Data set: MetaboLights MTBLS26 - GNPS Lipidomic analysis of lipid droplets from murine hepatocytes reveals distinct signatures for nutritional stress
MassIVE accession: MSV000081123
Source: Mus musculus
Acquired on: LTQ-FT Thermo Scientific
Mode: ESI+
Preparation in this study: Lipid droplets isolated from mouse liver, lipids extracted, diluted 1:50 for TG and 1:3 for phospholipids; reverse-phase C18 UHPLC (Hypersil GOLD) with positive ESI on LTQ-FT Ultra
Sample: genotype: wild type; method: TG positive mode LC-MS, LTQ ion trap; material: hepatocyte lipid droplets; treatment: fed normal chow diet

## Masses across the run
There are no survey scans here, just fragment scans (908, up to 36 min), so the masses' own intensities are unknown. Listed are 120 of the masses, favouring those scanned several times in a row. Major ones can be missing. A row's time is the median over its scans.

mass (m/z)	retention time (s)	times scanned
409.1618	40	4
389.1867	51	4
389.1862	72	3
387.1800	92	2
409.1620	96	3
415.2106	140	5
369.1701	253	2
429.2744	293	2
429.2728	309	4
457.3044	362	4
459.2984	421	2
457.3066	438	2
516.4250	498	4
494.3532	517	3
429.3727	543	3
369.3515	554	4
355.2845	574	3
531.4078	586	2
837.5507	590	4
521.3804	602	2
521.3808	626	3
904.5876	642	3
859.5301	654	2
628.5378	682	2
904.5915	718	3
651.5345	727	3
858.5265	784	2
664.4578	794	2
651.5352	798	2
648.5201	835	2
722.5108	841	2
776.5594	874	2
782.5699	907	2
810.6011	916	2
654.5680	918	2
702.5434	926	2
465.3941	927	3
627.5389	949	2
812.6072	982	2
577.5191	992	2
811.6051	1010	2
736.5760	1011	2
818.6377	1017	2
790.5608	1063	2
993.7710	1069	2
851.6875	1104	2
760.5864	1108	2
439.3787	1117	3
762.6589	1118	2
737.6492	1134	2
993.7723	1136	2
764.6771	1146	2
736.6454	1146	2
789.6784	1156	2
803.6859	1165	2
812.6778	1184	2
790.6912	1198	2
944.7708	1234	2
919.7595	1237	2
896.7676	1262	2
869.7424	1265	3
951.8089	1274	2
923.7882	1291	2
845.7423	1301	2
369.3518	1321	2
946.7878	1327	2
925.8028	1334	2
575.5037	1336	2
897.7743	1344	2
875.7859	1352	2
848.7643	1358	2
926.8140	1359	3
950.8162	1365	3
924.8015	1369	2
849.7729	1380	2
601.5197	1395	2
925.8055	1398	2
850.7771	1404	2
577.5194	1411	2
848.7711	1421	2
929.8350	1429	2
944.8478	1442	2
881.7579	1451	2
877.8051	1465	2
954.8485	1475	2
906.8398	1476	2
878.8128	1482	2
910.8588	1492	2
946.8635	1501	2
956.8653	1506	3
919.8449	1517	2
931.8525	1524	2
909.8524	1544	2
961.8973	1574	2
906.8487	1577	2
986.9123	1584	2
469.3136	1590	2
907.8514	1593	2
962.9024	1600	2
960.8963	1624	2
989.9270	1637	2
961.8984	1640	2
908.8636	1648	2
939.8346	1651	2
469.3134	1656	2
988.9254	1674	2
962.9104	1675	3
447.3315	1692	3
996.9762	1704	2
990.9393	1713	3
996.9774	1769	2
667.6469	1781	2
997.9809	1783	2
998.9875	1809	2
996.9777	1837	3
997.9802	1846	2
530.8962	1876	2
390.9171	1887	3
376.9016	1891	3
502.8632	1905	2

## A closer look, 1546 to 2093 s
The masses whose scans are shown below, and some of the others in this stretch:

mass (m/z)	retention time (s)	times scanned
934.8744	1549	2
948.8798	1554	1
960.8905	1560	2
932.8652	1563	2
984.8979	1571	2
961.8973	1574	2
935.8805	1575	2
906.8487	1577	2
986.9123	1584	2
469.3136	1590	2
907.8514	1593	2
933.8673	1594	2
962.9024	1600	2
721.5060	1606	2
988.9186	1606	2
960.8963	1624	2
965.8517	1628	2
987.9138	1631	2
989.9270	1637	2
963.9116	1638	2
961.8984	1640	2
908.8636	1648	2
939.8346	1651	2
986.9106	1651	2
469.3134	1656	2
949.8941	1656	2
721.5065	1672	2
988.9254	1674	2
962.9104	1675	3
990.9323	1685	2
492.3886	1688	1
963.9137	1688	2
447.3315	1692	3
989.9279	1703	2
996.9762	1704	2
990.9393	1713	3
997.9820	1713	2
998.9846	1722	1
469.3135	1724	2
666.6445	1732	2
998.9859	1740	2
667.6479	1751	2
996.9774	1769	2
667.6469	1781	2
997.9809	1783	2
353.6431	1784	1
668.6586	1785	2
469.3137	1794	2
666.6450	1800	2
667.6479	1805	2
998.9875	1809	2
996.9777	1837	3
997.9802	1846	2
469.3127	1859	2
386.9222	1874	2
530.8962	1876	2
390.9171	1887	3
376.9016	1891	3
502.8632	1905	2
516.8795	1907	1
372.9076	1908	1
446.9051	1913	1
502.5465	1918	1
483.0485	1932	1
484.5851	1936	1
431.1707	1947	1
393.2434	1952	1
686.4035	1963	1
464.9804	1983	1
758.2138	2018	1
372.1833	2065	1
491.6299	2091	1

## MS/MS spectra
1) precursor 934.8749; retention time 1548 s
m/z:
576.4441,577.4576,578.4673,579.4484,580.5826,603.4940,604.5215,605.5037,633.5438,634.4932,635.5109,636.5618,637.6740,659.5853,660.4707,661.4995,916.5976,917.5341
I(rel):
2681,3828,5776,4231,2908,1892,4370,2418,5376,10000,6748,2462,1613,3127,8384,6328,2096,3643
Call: Tentative composition C59H114NO6+. What was isolated is the M+2 isotope of that ion.

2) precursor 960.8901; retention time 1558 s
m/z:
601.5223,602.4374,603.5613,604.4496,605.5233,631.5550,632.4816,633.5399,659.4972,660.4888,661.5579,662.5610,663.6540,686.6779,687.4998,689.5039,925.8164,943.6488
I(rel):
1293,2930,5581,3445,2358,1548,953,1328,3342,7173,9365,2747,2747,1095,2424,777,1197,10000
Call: Tentative composition C61H118NO6+. A better scan would help confirm this. Some main peaks are unassigned, so the spectrum may be mixed.

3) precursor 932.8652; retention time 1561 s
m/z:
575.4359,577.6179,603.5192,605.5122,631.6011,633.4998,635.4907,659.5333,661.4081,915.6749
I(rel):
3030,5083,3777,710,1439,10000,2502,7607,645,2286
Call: Tentative composition C59H114NO6+. Some main peaks are unassigned, so the spectrum may be mixed.

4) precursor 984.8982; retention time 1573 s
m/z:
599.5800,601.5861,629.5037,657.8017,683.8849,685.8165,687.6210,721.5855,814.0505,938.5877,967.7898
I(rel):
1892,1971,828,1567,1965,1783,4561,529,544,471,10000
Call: Tentative composition C63H118NO6+.

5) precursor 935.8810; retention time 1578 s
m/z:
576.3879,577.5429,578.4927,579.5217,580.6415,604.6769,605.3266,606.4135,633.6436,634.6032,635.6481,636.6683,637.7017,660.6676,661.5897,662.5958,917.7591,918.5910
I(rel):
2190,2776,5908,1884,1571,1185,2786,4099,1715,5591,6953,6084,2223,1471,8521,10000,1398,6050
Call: Tentative composition C59H116NO6+. What was isolated is the M+1 isotope of that ion.

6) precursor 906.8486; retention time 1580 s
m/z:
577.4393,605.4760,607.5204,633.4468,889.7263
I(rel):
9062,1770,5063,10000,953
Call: Tentative composition C57H112NO6+. A better scan would help confirm this. Some main peaks are unassigned, so the spectrum may be mixed.

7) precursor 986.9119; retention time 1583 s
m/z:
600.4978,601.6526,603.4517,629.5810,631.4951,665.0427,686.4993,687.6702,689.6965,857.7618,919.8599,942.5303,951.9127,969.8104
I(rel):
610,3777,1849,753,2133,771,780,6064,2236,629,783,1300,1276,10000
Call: Tentative composition C63H120NO6+. A better scan would help confirm this. Some main peaks are unassigned, so the spectrum may be mixed.

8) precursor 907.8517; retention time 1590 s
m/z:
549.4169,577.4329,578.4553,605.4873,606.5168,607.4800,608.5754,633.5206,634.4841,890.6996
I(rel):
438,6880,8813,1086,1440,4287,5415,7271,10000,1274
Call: Tentative composition C56H111N2O6+. This ion alone may not settle the call. Some main peaks are unassigned, so the spectrum may be mixed.

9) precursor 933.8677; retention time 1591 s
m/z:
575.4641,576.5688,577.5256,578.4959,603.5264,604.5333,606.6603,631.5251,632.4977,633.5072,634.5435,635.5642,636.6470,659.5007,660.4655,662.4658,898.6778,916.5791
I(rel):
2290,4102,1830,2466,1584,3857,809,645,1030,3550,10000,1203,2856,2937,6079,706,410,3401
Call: Tentative composition C59H114NO6+. What was isolated is the M+1 isotope of that ion.

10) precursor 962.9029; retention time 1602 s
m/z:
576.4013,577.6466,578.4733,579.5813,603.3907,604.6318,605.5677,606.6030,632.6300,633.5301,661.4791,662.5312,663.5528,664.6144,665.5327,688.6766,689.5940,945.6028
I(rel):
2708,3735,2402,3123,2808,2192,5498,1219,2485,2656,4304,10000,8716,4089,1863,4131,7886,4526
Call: Tentative composition C61H118NO6+. What was isolated is the M+2 isotope of that ion.

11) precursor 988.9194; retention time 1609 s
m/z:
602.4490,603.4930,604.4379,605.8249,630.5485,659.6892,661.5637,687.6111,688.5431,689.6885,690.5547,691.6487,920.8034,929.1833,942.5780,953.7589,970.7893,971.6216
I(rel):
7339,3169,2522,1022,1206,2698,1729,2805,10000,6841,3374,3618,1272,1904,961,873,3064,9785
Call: Tentative composition C63H122NO6+. A better scan would help confirm this. Some main peaks are unassigned, so the spectrum may be mixed.

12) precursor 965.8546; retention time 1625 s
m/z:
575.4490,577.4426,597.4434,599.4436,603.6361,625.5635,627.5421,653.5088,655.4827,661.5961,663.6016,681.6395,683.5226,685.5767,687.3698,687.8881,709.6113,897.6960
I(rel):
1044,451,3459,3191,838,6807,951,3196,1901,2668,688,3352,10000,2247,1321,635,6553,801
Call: Likely formula C63H112O6 ([M+H]+, ion C63H113O6+). Likely class: Glycerolipids.
Peak assignments:
  577.4426 C35H61O6+
  653.5088 C42H69O5+
  661.5961 C46H77O2+
  681.6395 C43H85O5+
  683.5226 C43H71O6+
  685.5767 C44H77O5+
  709.6113 C47H81O4+

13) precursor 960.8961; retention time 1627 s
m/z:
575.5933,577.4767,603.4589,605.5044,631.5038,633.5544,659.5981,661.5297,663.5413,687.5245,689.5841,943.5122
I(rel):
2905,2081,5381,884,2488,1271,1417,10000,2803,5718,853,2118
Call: Tentative composition C61H118NO6+. Some main peaks are unassigned, so the spectrum may be mixed.

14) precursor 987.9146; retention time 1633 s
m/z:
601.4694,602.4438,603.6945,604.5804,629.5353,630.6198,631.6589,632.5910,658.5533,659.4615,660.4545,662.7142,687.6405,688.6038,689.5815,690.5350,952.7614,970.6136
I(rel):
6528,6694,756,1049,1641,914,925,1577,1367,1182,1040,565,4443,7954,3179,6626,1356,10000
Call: Tentative composition C63H120NO6+. What was isolated is the M+1 isotope of that ion.

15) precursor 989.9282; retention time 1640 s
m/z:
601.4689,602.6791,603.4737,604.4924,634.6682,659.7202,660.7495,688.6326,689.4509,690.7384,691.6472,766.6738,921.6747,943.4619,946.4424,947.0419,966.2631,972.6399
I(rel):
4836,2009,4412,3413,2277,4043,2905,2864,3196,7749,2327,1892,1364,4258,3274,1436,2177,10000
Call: Tentative composition C63H122NO6+. What was isolated is the M+1 isotope of that ion.

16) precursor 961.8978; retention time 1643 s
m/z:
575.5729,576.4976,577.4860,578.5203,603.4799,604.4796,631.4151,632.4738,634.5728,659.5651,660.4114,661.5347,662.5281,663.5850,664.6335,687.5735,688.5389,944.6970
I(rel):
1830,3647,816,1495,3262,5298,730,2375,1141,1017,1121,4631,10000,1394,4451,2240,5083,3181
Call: Tentative composition C61H118NO6+. What was isolated is the M+1 isotope of that ion.

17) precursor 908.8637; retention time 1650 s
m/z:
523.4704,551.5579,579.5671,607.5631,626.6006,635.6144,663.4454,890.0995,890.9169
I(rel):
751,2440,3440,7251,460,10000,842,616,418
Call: Composition C57H114NO6+; not identified further.

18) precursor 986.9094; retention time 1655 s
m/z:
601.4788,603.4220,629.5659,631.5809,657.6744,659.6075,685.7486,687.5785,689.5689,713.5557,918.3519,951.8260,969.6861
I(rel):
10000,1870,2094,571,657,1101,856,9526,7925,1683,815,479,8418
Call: Tentative composition C63H120NO6+. Some main peaks are unassigned, so the spectrum may be mixed.

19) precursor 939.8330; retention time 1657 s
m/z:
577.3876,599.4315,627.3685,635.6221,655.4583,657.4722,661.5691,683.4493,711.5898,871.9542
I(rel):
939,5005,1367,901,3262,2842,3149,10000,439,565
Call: Tentative composition C61H111O6+. This ion alone may not settle the call. Some main peaks are unassigned, so the spectrum may be mixed.

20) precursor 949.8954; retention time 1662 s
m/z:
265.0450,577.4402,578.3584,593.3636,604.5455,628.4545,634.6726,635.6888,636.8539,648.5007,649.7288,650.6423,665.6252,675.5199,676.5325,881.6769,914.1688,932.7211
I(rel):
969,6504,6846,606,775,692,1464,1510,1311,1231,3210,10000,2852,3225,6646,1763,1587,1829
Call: Tentative composition C60H118NO6+. What was isolated is the M+1 isotope of that ion.

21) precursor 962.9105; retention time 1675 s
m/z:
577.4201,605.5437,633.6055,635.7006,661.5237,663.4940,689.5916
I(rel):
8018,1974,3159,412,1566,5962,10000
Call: Tentative composition C61H120NO6+. Some main peaks are unassigned, so the spectrum may be mixed.

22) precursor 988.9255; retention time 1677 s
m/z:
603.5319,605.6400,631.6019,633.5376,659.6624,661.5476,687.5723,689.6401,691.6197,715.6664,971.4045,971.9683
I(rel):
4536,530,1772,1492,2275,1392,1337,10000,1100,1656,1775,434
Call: Composition C63H122NO6+; not identified further. Likely class: Glycerolipids.
Peak assignments:
  603.5319 C39H71O4+
  631.6019 C42H79O3+
  689.6401 C45H85O4+
  691.6197 C44H83O5+

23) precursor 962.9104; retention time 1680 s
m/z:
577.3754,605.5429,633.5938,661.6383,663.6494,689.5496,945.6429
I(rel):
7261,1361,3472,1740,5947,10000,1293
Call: Tentative composition C61H120NO6+. Some main peaks are unassigned, so the spectrum may be mixed.

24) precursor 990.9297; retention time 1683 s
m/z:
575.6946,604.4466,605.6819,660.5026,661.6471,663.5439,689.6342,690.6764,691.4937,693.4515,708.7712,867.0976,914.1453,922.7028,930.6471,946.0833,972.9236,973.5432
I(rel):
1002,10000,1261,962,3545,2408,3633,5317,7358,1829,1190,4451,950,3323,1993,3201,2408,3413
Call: Tentative composition C63H122NO6+. What was isolated is the M+2 isotope of that ion.

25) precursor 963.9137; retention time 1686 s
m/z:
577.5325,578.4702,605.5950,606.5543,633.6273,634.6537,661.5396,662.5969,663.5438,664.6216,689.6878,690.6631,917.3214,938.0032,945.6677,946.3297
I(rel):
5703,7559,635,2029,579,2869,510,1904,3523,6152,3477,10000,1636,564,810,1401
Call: Tentative composition C61H120NO6+. What was isolated is the M+1 isotope of that ion.

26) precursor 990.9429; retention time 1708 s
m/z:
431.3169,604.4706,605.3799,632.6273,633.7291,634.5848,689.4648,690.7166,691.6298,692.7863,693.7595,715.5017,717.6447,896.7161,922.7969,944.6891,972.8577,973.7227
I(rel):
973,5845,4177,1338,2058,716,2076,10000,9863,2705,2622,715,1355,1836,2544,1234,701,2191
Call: Tentative composition C63H124NO6+.

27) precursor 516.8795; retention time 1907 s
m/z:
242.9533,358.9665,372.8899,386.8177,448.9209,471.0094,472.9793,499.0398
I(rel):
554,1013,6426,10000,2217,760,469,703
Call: Likely inorganic or metal-containing ion.

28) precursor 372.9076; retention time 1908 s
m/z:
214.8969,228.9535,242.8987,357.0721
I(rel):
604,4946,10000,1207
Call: Likely inorganic or metal-containing ion.

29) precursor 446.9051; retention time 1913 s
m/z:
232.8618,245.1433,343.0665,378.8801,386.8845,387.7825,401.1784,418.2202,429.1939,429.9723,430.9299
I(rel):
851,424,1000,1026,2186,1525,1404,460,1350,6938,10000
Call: Likely inorganic or metal-containing ion.

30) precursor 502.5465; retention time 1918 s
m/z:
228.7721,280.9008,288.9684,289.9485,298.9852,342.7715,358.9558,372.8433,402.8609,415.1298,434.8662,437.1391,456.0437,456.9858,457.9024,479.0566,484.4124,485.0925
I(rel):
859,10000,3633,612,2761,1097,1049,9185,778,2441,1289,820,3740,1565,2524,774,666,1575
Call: Likely inorganic or metal-containing ion.

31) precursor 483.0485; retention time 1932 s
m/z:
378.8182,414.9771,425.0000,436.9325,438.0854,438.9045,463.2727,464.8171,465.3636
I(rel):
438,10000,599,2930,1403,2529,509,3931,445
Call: Likely inorganic or metal-containing ion.

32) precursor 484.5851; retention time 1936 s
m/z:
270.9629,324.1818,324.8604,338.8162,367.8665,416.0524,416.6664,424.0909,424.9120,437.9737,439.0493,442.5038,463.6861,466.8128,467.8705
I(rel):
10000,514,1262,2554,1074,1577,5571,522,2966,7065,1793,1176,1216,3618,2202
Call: Likely inorganic or metal-containing ion.

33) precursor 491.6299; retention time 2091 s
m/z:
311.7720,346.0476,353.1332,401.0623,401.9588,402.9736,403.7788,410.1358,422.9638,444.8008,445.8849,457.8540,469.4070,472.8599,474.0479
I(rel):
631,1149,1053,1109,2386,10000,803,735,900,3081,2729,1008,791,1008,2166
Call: Likely inorganic or metal-containing ion.

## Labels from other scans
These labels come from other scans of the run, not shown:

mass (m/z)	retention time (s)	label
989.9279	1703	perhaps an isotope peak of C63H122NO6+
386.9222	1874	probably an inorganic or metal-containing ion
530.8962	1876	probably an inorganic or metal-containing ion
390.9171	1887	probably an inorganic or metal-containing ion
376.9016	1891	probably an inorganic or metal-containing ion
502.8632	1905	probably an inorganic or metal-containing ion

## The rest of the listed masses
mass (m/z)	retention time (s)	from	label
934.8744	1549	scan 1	perhaps an isotope peak of C59H114NO6+
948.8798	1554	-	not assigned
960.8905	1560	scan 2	tentatively C61H118NO6+ (the spectrum may be mixed)
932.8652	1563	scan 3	tentatively C59H114NO6+ (the spectrum may be mixed)
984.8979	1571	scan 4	tentatively C63H118NO6+
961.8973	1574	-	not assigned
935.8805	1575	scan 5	perhaps an isotope peak of C59H116NO6+
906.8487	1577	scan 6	tentatively C57H112NO6+ (the spectrum may be mixed)
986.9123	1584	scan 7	tentatively C63H120NO6+ (the spectrum may be mixed)
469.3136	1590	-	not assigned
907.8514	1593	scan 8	tentatively C56H111N2O6+ (the spectrum may be mixed)
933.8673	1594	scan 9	perhaps an isotope peak of C59H114NO6+
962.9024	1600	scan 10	perhaps an isotope peak of C61H118NO6+
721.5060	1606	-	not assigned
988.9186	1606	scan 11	tentatively C63H122NO6+ (the spectrum may be mixed)
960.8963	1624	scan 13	tentatively C61H118NO6+ (the spectrum may be mixed)
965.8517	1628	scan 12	probably C63H112O6 [M+H]+
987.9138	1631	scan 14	perhaps an isotope peak of C63H120NO6+
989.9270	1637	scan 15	perhaps an isotope peak of C63H122NO6+
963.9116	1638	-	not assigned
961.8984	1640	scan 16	perhaps an isotope peak of C61H118NO6+
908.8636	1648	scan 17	probably C57H114NO6+
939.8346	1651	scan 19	tentatively C61H111O6+ (the spectrum may be mixed)
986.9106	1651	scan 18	tentatively C63H120NO6+ (the spectrum may be mixed)
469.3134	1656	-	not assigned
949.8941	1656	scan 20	perhaps an isotope peak of C60H118NO6+
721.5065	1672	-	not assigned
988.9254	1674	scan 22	C63H122NO6+
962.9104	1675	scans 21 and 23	tentatively C61H120NO6+ (the spectrum may be mixed)
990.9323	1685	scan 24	perhaps an isotope peak of C63H122NO6+
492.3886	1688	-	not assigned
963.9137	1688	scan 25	perhaps an isotope peak of C61H120NO6+
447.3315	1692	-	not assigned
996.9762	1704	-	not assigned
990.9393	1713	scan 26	tentatively C63H124NO6+
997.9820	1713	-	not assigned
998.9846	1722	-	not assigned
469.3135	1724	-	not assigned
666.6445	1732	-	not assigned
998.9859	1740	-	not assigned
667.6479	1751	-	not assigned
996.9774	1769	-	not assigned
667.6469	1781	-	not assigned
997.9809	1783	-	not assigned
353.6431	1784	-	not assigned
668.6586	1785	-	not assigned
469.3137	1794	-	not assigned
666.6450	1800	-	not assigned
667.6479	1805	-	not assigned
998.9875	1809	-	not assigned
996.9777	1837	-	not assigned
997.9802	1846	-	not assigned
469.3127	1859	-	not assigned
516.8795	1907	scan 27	probably an inorganic or metal-containing ion
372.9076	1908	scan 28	probably an inorganic or metal-containing ion
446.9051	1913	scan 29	probably an inorganic or metal-containing ion
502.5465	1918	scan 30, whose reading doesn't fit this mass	not assigned
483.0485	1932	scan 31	probably an inorganic or metal-containing ion
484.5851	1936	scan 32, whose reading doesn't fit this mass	not assigned
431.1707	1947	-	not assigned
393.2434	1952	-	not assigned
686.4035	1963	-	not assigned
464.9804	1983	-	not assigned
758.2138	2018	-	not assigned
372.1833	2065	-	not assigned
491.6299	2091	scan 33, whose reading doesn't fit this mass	not assigned